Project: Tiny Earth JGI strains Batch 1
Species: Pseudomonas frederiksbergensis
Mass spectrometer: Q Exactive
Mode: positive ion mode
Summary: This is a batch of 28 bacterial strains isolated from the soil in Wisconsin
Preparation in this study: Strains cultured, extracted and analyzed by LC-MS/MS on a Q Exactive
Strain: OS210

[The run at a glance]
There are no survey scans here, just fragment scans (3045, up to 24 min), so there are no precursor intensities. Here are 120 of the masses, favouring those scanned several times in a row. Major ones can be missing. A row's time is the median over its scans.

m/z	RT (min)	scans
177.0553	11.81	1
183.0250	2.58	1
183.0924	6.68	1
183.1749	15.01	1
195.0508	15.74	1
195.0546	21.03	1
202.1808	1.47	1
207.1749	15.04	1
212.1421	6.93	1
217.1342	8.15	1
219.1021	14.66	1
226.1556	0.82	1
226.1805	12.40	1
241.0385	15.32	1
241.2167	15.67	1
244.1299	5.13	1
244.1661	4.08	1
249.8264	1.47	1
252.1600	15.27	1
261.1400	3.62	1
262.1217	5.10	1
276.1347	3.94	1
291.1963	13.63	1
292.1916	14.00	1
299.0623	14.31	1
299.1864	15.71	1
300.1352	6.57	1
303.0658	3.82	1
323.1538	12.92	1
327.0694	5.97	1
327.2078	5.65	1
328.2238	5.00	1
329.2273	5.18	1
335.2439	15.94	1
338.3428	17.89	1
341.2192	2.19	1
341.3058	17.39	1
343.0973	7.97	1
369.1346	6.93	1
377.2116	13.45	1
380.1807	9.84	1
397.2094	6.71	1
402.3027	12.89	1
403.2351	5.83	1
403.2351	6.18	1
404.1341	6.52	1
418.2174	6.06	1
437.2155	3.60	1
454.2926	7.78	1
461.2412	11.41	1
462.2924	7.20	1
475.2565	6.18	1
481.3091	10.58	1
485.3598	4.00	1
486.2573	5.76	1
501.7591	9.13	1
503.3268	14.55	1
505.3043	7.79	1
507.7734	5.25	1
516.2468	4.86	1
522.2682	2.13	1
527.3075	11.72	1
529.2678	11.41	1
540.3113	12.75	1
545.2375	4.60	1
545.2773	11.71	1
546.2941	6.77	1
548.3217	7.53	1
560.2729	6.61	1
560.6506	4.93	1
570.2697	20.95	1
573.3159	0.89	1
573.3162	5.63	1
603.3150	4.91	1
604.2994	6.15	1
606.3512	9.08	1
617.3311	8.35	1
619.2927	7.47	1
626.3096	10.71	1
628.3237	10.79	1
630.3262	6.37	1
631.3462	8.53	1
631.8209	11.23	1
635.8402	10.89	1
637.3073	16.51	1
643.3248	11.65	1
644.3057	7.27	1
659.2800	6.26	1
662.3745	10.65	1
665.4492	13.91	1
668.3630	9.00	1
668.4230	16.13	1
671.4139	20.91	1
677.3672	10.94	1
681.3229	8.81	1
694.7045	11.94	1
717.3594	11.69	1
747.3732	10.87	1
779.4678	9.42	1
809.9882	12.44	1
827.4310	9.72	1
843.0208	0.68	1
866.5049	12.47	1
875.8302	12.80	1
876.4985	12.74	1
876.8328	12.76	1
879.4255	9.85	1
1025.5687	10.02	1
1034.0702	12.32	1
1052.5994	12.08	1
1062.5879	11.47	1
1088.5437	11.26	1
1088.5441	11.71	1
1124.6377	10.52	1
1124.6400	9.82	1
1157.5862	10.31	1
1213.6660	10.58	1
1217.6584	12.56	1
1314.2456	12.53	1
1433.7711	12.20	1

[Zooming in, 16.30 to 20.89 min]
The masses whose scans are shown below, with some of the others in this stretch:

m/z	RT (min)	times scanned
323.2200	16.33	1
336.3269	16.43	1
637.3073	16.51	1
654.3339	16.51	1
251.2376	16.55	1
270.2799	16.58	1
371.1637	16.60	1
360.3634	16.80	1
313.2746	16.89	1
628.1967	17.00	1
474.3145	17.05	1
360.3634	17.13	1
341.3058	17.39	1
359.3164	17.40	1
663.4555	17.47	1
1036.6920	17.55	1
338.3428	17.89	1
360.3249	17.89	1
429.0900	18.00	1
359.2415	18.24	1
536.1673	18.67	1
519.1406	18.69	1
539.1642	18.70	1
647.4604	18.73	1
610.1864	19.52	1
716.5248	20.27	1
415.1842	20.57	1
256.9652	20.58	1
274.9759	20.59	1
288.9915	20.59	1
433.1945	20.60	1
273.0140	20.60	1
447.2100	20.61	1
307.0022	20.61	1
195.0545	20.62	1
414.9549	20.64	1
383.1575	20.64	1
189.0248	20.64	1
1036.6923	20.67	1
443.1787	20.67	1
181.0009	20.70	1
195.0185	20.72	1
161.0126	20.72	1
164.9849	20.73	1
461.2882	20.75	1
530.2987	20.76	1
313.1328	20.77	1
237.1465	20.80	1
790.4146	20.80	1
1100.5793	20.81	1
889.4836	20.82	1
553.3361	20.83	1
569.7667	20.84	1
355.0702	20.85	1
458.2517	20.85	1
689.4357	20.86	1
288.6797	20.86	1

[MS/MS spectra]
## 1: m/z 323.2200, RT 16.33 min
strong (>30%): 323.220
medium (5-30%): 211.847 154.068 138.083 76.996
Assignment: Best ion formula, uncertain: C17H32NaO4+. This ion alone may not settle the call.

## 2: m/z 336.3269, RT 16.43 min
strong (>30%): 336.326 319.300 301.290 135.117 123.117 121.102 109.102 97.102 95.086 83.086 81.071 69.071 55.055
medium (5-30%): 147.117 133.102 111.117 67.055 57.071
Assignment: Ion formula C22H42NO+; adduct and structure open.
Assigned peaks:
- 55.055: C4H7+
- 57.071: C4H9+
- 67.055: C5H7+
- 69.071: C5H9+
- 81.071: C6H9+
- 83.086: C6H11+
- 95.086: C7H11+
- 97.102: C7H13+
- 109.102: C8H13+
- 111.117: C8H15+
- 121.102: C9H13+
- 123.117: C9H15+
- 133.102: C10H13+
- 135.117: C10H15+
- 147.117: C11H15+
- 301.290: C22H37+
- 319.300: C22H39O+
- 336.326: precursor

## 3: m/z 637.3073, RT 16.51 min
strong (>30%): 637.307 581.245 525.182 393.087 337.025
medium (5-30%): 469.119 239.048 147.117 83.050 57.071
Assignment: Tentatively CC(C)(C)c1ccc(OP2(=O)OCC3(CO2)COP(=O)(Oc2ccc(C(C)(C)C)cc2C(C)(C)C)OC3)c(C(C)(C)C)c1 (C33H50O8P2, [M+H]+). Class: Organic phosphoric acids and derivatives.
Assigned peaks:
- 57.071: C4H9+
- 83.050: C5H7O+
- 147.117: C11H15+
- 239.048: C11H12O4P+
- 337.025: C11H15O8P2+
- 393.087: C15H23O8P2+
- 469.119: C21H27O8P2+
- 525.182: C25H35O8P2+
- 581.245: C29H43O8P2+
- 637.307: precursor
Chance of each structure for C33H50O8P2 [M+H]+:
- CC(C)(C)c1ccc(OP2(=O)OCC3(CO2)COP(=O)(Oc2ccc(C(C)(C)C)cc2C(C)(C)C)OC3)c(C(C)(C)C)c1 (65%)
- none of these (35%)

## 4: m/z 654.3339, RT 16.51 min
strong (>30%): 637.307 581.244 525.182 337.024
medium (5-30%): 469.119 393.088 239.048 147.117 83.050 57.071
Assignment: Comes out with scan 3, and the two masses fit one molecule, C33H50O8P2, as [M+H]+ there and [M+NH4]+ here. Tentatively CC(C)(C)c1ccc(OP2(=O)OCC3(CO2)COP(=O)(Oc2ccc(C(C)(C)C)cc2C(C)(C)C)OC3)c(C(C)(C)C)c1 (C33H50O8P2, [M+NH4]+). Class: Organic phosphoric acids and derivatives.
Assigned peaks:
- 57.071: C4H9+
- 83.050: C5H7O+
- 147.117: C11H15+
- 239.048: C11H12O4P+
- 337.024: C11H15O8P2+
- 393.088: C15H23O8P2+
- 469.119: C21H27O8P2+
- 525.182: C25H35O8P2+
- 581.244: C29H43O8P2+
- 637.307: C33H51O8P2+
Chance of each structure for C33H50O8P2 [M+NH4]+:
- CC(C)(C)c1ccc(OP2(=O)OCC3(CO2)COP(=O)(Oc2ccc(C(C)(C)C)cc2C(C)(C)C)OC3)c(C(C)(C)C)c1 (66%)
- none of these (34%)

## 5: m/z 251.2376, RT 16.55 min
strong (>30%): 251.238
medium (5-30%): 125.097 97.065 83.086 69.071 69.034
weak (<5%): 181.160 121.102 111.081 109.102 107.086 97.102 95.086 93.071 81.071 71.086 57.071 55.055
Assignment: C17H31O+; most likely C17H30O as [M+H]+. No structure assigned.
Assigned peaks:
- 55.055: C4H7+
- 57.071: C4H9+
- 69.034: C4H5O+
- 69.071: C5H9+
- 71.086: C5H11+
- 81.071: C6H9+
- 83.086: C6H11+
- 93.071: C7H9+
- 95.086: C7H11+
- 97.065: C6H9O+
- 97.102: C7H13+
- 107.086: C8H11+
- 109.102: C8H13+
- 111.081: C7H11O+
- 121.102: C9H13+
- 125.097: C8H13O+
- 181.160: C12H21O+
- 251.238: precursor
Chance of each structure for C17H30O [M+H]+:
- 5,5-dimethyl-3-nonylcyclohex-2-en-1-one, CCCCCCCCCC1=CC(=O)CC(C)(C)C1 (45%)
- none of these (55%)

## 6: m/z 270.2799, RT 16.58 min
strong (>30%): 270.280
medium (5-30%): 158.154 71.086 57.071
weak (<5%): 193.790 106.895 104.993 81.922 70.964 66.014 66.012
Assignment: C17H36NO+; most likely C17H35NO as [M+H]+. No structure assigned.
Assigned peaks:
- 57.071: C4H9+
- 71.086: C5H11+
- 158.154: C9H20NO+
- 270.280: precursor
Chance of each structure for C17H35NO [M+H]+:
- N,N-bis(2-ethylhexyl)formamide, CCCCC(CC)CN(C=O)CC(CC)CCCC (28%)
- N,N-dioctylformamide, CCCCCCCCN(C=O)CCCCCCCC (6%)
- N-octylnonanamide, CCCCCCCCNC(=O)CCCCCCCC (4%)
- none of these (62%)

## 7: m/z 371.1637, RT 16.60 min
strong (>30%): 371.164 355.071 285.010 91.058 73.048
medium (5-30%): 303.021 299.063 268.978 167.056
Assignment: Likely siloxane background ion.

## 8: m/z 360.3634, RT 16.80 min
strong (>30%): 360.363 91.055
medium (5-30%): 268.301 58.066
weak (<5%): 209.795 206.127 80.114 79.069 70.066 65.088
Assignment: [M]+ of C25H46N: Cetalkonium, CCCCCCCCCCCCCCCC[N+](C)(C)Cc1ccccc1, or an isomer much like it. Class: Benzene and substituted derivatives.
Assigned peaks:
- 58.066: C3H8N+
- 70.066: C4H8N+
- 91.055: C7H7+
- 268.301: C18H38N+
- 360.363: precursor

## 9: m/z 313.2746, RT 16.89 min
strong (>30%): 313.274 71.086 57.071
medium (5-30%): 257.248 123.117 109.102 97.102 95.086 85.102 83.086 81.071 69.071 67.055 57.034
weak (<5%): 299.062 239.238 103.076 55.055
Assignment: Probably MG 16:0, C19H38O4, as [M+H-H2O]+.
Assigned peaks:
- 55.055: C4H7+
- 57.034: C3H5O+
- 57.071: C4H9+
- 67.055: C5H7+
- 69.071: C5H9+
- 71.086: C5H11+
- 81.071: C6H9+
- 83.086: C6H11+
- 85.102: C6H13+
- 95.086: C7H11+
- 97.102: C7H13+
- 103.076: C5H11O2+
- 109.102: C8H13+
- 123.117: C9H15+
- 239.238: C16H31O+
- 257.248: C16H33O2+
- 313.274: precursor

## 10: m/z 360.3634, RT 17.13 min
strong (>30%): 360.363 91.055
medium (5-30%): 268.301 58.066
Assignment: [M]+ of C25H46N: Cetalkonium, CCCCCCCCCCCCCCCC[N+](C)(C)Cc1ccccc1, or an isomer much like it. Class: Benzene and substituted derivatives.
Assigned peaks:
- 58.066: C3H8N+
- 91.055: C7H7+
- 268.301: C18H38N+
- 360.363: precursor

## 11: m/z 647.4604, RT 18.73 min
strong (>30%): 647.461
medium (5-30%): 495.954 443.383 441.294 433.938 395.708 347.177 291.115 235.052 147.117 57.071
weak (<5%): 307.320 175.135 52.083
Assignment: C42H64O3P+; most likely C42H63O3P as [M+H]+. No structure assigned. Class: Benzene and substituted derivatives.
Assigned peaks:
- 57.071: C4H9+
- 147.117: C11H15+
- 235.052: C12H12O3P+
- 291.115: C16H20O3P+
- 347.177: C20H28O3P+
- 647.461: precursor
Chance of each structure for C42H63O3P [M+H]+:
- Irgafos 168, CC(C)(C)c1ccc(OP(Oc2ccc(C(C)(C)C)cc2C(C)(C)C)Oc2ccc(C(C)(C)C)cc2C(C)(C)C)c(C(C)(C)C)c1 (29%)
- tris(3,5-ditert-butylphenyl) phosphite, CC(C)(C)c1cc(OP(Oc2cc(C(C)(C)C)cc(C(C)(C)C)c2)Oc2cc(C(C)(C)C)cc(C(C)(C)C)c2)cc(C(C)(C)C)c1 (14%)
- tris(2,3-ditert-butylphenyl) phosphite, CC(C)(C)c1cccc(OP(Oc2cccc(C(C)(C)C)c2C(C)(C)C)Oc2cccc(C(C)(C)C)c2C(C)(C)C)c1C(C)(C)C (6%)
- tris(2,5-ditert-butylphenyl) phosphite, CC(C)(C)c1ccc(C(C)(C)C)c(OP(Oc2cc(C(C)(C)C)ccc2C(C)(C)C)Oc2cc(C(C)(C)C)ccc2C(C)(C)C)c1 (5%)
- tris(2,6-ditert-butylphenyl) phosphite, CC(C)(C)c1cccc(C(C)(C)C)c1OP(Oc1c(C(C)(C)C)cccc1C(C)(C)C)Oc1c(C(C)(C)C)cccc1C(C)(C)C (4%)
- none of these (42%)

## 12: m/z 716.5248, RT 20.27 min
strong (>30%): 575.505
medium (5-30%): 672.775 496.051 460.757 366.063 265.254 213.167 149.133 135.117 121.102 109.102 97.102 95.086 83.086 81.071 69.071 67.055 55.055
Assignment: Lipid: PE 34:2 (C39H74NO8P, [M+H]+).
Assigned peaks:
- 55.055: C4H7+
- 67.055: C5H7+
- 69.071: C5H9+
- 81.071: C6H9+
- 83.086: C6H11+
- 95.086: C7H11+
- 97.102: C7H13+
- 109.102: C8H13+
- 121.102: C9H13+
- 135.117: C10H15+
- 149.133: C11H17+
- 265.254: C18H33O+
- 575.505: C37H67O4+

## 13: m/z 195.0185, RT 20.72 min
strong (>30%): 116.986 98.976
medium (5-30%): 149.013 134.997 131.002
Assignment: Probably not a sample metabolite as such: calcium adduct ion, CaC4H11O6+.

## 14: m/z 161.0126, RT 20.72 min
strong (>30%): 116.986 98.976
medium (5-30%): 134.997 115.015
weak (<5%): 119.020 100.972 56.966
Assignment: Probably not a sample metabolite as such: magnesium adduct ion, MgC4H9O3S+.

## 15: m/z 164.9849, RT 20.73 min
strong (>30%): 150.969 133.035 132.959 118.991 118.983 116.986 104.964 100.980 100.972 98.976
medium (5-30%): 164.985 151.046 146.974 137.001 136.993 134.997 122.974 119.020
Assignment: Likely inorganic or metal-containing ion.

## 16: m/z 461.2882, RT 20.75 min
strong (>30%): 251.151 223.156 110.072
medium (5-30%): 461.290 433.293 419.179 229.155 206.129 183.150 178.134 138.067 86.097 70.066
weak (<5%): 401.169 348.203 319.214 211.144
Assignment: Low-mass fragments fit 138.067 C6H8N3O+, 110.072 C5H8N3+, 86.097 C5H12N+. Formula candidates: C23H37N6O4+ 0.20. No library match.

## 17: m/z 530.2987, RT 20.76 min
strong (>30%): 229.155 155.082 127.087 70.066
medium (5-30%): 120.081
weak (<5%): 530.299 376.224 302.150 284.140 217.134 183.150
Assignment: [M+H]+ of C27H39N5O6; a weak lead is CCC(C)C(NC(=O)C1CCCN1C(=O)C(Cc1ccccc1)NC(=O)C1CCCN1C(=O)CN)C(=O)O or something close to it.
Assigned peaks:
- 70.066: C4H8N+
- 120.081: C8H10N+
- 127.087: C6H11N2O+
- 155.082: C7H11N2O2+
- 229.155: C11H21N2O3+
- 284.140: C16H18N3O2+
- 302.150: C16H20N3O3+
- 530.299: precursor
Chance of each structure for C27H39N5O6 [M+H]+:
- CCC(C)C(NC(=O)C1CCCN1C(=O)C(Cc1ccccc1)NC(=O)C1CCCN1C(=O)CN)C(=O)O (31%)
- CC(C)CC(NC(=O)C1CCCN1C(=O)C(Cc1ccccc1)NC(=O)C1CCCN1C(=O)CN)C(=O)O (21%)
- none of these (48%)

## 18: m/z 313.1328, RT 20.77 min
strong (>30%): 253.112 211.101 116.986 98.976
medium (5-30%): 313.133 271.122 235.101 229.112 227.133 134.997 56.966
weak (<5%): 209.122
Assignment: Probably not a sample metabolite as such: calcium adduct ion, CaC14H25O5+.

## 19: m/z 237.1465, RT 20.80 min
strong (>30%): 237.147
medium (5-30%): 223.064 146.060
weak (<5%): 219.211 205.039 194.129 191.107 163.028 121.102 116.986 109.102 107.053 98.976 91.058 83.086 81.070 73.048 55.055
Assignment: Best ion formula, uncertain: C12H22NaO3+. This spectrum alone may not be enough to confirm it.

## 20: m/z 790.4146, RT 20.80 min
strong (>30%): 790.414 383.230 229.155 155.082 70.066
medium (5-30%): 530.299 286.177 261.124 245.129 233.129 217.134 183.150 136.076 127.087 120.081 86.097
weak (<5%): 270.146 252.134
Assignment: [M+H]+ of C41H55N7O9; a weak lead is CCC(C)C(NC(=O)C1CCCN1C(=O)CNC(=O)C1CCCN1C(=O)C(Cc1ccccc1)NC(=O)C1CCCN1C(=O)C(N)Cc1ccc(O)cc1)C(=O)O or something close to it.
Assigned peaks:
- 70.066: C4H8N+
- 86.097: C5H12N+
- 120.081: C8H10N+
- 127.087: C6H11N2O+
- 136.076: C8H10NO+
- 155.082: C7H11N2O2+
- 183.150: C10H19N2O+
- 217.134: C13H17N2O+
- 229.155: C11H21N2O3+
- 233.129: C13H17N2O2+
- 245.129: C14H17N2O2+
- 261.124: C14H17N2O3+
- 286.177: C13H24N3O4+
- 530.299: C27H40N5O6+
- 790.414: precursor

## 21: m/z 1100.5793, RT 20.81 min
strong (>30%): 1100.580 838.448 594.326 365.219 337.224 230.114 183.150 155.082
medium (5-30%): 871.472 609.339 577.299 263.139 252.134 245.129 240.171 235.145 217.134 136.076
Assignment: [M+H]+ of C55H77N11O13; a weak lead is CCC(C)C(NC(=O)C1CCCN1C(=O)CNC(=O)C1CCCN1C(=O)C(Cc1ccccc1)NC(=O)C1CCCN1C(=O)C(Cc1ccc(O)cc1)NC(=O)C(N)C(C)C)C(=O)N1CCCC1C(=O)NC(CC(N)=O)C(=O)O or something close to it. Class: Carboxylic acids and derivatives.
Assigned peaks:
- 136.076: C8H10NO+
- 155.082: C7H11N2O2+
- 183.150: C10H19N2O+
- 217.134: C13H17N2O+
- 230.114: C9H16N3O4+
- 235.145: C13H19N2O2+
- 240.171: C12H22N3O2+
- 245.129: C14H17N2O2+
- 252.134: C12H18N3O3+
- 263.139: C14H19N2O3+
- 838.448: C41H60N9O10+
- 1100.580: precursor
Chance of each structure for C55H77N11O13 [M+H]+:
- CCC(C)C(NC(=O)C1CCCN1C(=O)CNC(=O)C1CCCN1C(=O)C(Cc1ccccc1)NC(=O)C1CCCN1C(=O)C(Cc1ccc(O)cc1)NC(=O)C(N)C(C)C)C(=O)N1CCCC1C(=O)NC(CC(N)=O)C(=O)O (20%)
- none of these (80%)

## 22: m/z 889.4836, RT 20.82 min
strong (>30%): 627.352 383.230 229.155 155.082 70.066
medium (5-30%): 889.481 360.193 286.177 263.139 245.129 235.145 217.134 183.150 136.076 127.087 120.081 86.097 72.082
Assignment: [M+H]+ of C46H64N8O10; a weak lead is CCC(C)C(NC(=O)C1CCCN1C(=O)CNC(=O)C1CCCN1C(=O)C(Cc1ccccc1)NC(=O)C1CCCN1C(=O)C(Cc1ccc(O)cc1)NC(=O)C(N)C(C)C)C(=O)O or something close to it. Class: Carboxylic acids and derivatives.
Assigned peaks:
- 70.066: C4H8N+
- 72.082: C4H10N+
- 86.097: C5H12N+
- 120.081: C8H10N+
- 127.087: C6H11N2O+
- 136.076: C8H10NO+
- 155.082: C7H11N2O2+
- 183.150: C10H19N2O+
- 217.134: C13H17N2O+
- 229.155: C11H21N2O3+
- 235.145: C13H19N2O2+
- 245.129: C14H17N2O2+
- 263.139: C14H19N2O3+
- 286.177: C13H24N3O4+
- 360.193: C19H26N3O4+
- 627.352: C32H47N6O7+
- 889.481: precursor
Chance of each structure for C46H64N8O10 [M+H]+:
- CCC(C)C(NC(=O)C1CCCN1C(=O)CNC(=O)C1CCCN1C(=O)C(Cc1ccccc1)NC(=O)C1CCCN1C(=O)C(Cc1ccc(O)cc1)NC(=O)C(N)C(C)C)C(=O)O (23%)
- CCC(C)C(NC(=O)C1CCCN1C(=O)CNC(=O)C1CCCN1C(=O)C(Cc1ccccc1)NC(=O)C1CCCN1C(=O)C(NC(=O)C(N)Cc1ccc(O)cc1)C(C)C)C(=O)O (in silico) (3%)
- none of these (74%)

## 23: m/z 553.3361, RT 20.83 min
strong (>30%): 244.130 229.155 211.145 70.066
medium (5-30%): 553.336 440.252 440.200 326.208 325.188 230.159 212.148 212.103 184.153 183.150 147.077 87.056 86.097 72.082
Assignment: C26H45N6O7+; most likely C26H44N6O7 as [M+H]+. No structure assigned.
Assigned peaks:
- 70.066: C4H8N+
- 72.082: C4H10N+
- 86.097: C5H12N+
- 87.056: C3H7N2O+
- 147.077: C5H11N2O3+
- 183.150: C10H19N2O+
- 211.145: C11H19N2O2+
- 212.103: C9H14N3O3+
- 229.155: C11H21N2O3+
- 244.130: C10H18N3O4+
- 325.188: C15H25N4O4+
- 326.208: C16H28N3O4+
- 440.252: C20H34N5O6+
- 553.336: precursor

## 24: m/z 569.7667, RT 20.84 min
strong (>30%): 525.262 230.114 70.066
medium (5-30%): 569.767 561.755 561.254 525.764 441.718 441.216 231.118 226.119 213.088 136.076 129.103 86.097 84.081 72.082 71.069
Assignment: Low-mass fragments fit 136.076 C8H10NO+, 129.103 C6H13N2O+, 86.097 C5H12N+, 84.081 C5H10N+. Formula: undetermined. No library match.

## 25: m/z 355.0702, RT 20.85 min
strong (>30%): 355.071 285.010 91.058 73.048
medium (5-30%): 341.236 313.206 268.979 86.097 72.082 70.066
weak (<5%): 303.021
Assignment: Likely siloxane background ion.

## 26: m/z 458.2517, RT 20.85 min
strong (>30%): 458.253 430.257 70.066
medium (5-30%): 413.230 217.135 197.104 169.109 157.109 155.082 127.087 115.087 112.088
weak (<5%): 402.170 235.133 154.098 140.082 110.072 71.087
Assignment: Best ion formula, uncertain: C22H32N7O4+. Class: Carboxylic acids and derivatives.
Assigned peaks:
- 70.066: C4H8N+
- 110.072: C5H8N3+
- 112.088: C5H10N3+
- 115.087: C5H11N2O+
- 127.087: C6H11N2O+
- 155.082: C7H11N2O2+
- 157.109: C6H13N4O+
- 169.109: C7H13N4O+
- 197.104: C8H13N4O2+
- 217.135: C13H17N2O+
- 413.230: C21H29N6O3+
- 430.257: C21H32N7O3+
- 458.253: precursor
Chance of each structure for C22H31N7O4 [M+H]+:
- N=C(N)NCCCC1NC(=O)CNC(=O)C2CCCN2C(=O)C(Cc2ccccc2)NC1=O (in silico) (8%)
- N=C(N)NCCCC1NC(=O)C(Cc2ccccc2)NC(=O)C2CCCN2C(=O)CNC1=O (in silico) (4%)
- none of these (88%)

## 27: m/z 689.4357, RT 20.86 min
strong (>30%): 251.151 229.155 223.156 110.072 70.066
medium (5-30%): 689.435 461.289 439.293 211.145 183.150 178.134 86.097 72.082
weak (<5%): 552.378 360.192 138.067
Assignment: [M+H]+ of C34H56N8O7; a weak lead is CC(C)CC(NC(=O)C1CCCN1C(=O)C(CC(C)C)NC(=O)C1CCCN1C(=O)C(CC(C)C)NC(=O)C(N)Cc1cnc[nH]1)C(=O)O or something close to it.
Assigned peaks:
- 70.066: C4H8N+
- 72.082: C4H10N+
- 86.097: C5H12N+
- 110.072: C5H8N3+
- 138.067: C6H8N3O+
- 178.134: C10H16N3+
- 183.150: C10H19N2O+
- 211.145: C11H19N2O2+
- 229.155: C11H21N2O3+
- 439.293: C22H39N4O5+
- 461.289: C23H37N6O4+
- 689.435: precursor
Chance of each structure for C34H56N8O7 [M+H]+:
- CC(C)CC(NC(=O)C1CCCN1C(=O)C(CC(C)C)NC(=O)C1CCCN1C(=O)C(CC(C)C)NC(=O)C(N)Cc1cnc[nH]1)C(=O)O (31%)
- CC(C)CC(N)C(=O)NC(Cc1cnc[nH]1)C(=O)NC(CC(C)C)C(=O)N1CCCC1C(=O)NC(CC(C)C)C(=O)N1CCCC1C(=O)O (4%)
- none of these (65%)

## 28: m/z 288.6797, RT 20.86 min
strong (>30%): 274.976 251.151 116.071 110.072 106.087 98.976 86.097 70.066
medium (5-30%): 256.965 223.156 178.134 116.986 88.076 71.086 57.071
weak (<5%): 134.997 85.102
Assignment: Low-mass fragments fit 88.076 C4H10NO+, 86.097 C5H12N+. Formula: undetermined. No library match.

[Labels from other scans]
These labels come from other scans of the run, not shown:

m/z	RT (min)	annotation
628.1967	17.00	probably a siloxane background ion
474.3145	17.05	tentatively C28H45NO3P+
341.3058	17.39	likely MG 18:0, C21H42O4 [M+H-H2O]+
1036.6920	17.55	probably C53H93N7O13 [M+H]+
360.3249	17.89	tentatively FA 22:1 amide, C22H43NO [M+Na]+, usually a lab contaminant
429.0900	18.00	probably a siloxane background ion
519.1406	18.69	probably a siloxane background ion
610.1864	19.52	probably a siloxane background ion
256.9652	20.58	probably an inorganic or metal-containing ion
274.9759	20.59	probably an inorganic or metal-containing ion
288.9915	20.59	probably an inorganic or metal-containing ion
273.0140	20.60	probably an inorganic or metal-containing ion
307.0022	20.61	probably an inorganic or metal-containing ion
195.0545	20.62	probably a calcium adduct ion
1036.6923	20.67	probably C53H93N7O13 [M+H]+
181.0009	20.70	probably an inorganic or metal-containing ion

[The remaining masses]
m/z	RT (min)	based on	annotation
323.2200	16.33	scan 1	tentatively C17H32NaO4+
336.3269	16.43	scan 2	C22H42NO+
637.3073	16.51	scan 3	tentatively CC(C)(C)c1ccc(OP2(=O)OCC3(CO2)COP(=O)(Oc2ccc(C(C)(C)C)cc2C(C)(C)C)OC3)c(C(C)(C)C)c1, C33H50O8P2 [M+H]+, usually a lab contaminant
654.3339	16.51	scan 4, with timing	probably [M+NH4]+ of the molecule that gives 637.3073 (C33H50O8P2), usually a lab contaminant
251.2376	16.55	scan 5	probably C17H30O [M+H]+
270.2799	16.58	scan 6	probably C17H35NO [M+H]+
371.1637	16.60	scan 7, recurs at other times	probably a siloxane background ion (perhaps background, or a peak's tail)
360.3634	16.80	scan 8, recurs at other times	Cetalkonium or an isomer, C25H46N [M]+, usually a lab contaminant (perhaps background, or a peak's tail)
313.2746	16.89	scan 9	likely MG 16:0, C19H38O4 [M+H-H2O]+
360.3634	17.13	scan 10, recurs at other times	Cetalkonium or an isomer, C25H46N [M]+, usually a lab contaminant (perhaps background, or a peak's tail)
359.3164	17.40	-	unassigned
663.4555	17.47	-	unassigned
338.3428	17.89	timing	probably [M+H]+ of the molecule that gives 360.3249 (tentatively FA 22:1 amide), usually a lab contaminant
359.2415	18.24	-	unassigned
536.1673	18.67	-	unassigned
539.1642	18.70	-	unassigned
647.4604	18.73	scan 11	probably C42H63O3P [M+H]+
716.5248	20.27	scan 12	PE 34:2, C39H74NO8P [M+H]+
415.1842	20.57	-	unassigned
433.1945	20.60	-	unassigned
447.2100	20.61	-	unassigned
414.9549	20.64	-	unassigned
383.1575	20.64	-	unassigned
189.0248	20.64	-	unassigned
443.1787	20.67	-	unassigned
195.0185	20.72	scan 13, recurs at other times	probably a calcium adduct ion (perhaps background, or a peak's tail)
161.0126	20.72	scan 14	probably a magnesium adduct ion
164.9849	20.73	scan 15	probably an inorganic or metal-containing ion
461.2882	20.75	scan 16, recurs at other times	unassigned (perhaps background, or a peak's tail)
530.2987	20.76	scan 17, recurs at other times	tentatively CCC(C)C(NC(=O)C1CCCN1C(=O)C(Cc1ccccc1)NC(=O)C1CCCN1C(=O)CN)C(=O)O or an isomer, C27H39N5O6 [M+H]+ (perhaps background, or a peak's tail)
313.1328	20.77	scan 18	probably a calcium adduct ion
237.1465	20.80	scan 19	tentatively C12H22NaO3+
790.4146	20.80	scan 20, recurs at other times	tentatively CCC(C)C(NC(=O)C1CCCN1C(=O)CNC(=O)C1CCCN1C(=O)C(Cc1ccccc1)NC(=O)C1CCCN1C(=O)C(N)Cc1ccc(O)cc1)C(=O)O or an isomer, C41H55N7O9 [M+H]+ (perhaps background, or a peak's tail)
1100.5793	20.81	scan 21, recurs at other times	tentatively CCC(C)C(NC(=O)C1CCCN1C(=O)CNC(=O)C1CCCN1C(=O)C(Cc1ccccc1)NC(=O)C1CCCN1C(=O)C(Cc1ccc(O)cc1)NC(=O)C(N)C(C)C)C(=O)N1CCCC1C(=O)NC(CC(N)=O)C(=O)O or an isomer, C55H77N11O13 [M+H]+ (perhaps background, or a peak's tail)
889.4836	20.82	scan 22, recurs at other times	tentatively CCC(C)C(NC(=O)C1CCCN1C(=O)CNC(=O)C1CCCN1C(=O)C(Cc1ccccc1)NC(=O)C1CCCN1C(=O)C(Cc1ccc(O)cc1)NC(=O)C(N)C(C)C)C(=O)O or an isomer, C46H64N8O10 [M+H]+ (perhaps background, or a peak's tail)
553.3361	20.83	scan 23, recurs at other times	probably C26H44N6O7 [M+H]+ (perhaps background, or a peak's tail)
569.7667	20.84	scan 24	unassigned
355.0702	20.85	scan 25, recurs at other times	probably a siloxane background ion (perhaps background, or a peak's tail)
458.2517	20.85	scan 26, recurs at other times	tentatively C22H32N7O4+ (perhaps background, or a peak's tail)
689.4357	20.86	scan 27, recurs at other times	tentatively CC(C)CC(NC(=O)C1CCCN1C(=O)C(CC(C)C)NC(=O)C1CCCN1C(=O)C(CC(C)C)NC(=O)C(N)Cc1cnc[nH]1)C(=O)O or an isomer, C34H56N8O7 [M+H]+ (perhaps background, or a peak's tail)
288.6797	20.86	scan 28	unassigned

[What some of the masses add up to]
- At 16.51 min, 2 masses probably come from one molecule, tentatively CC(C)(C)c1ccc(OP2(=O)OCC3(CO2)COP(=O)(Oc2ccc(C(C)(C)C)cc2C(C)(C)C)OC3)c(C(C)(C)C)c1 (C33H50O8P2), usually a lab contaminant: 637.3073 [M+H]+ and 654.3339 [M+NH4]+.
- At 17.89 min, 2 masses probably come from one molecule, tentatively FA 22:1 amide (C22H43NO), usually a lab contaminant: 360.3249 [M+Na]+ and 338.3428 [M+H]+.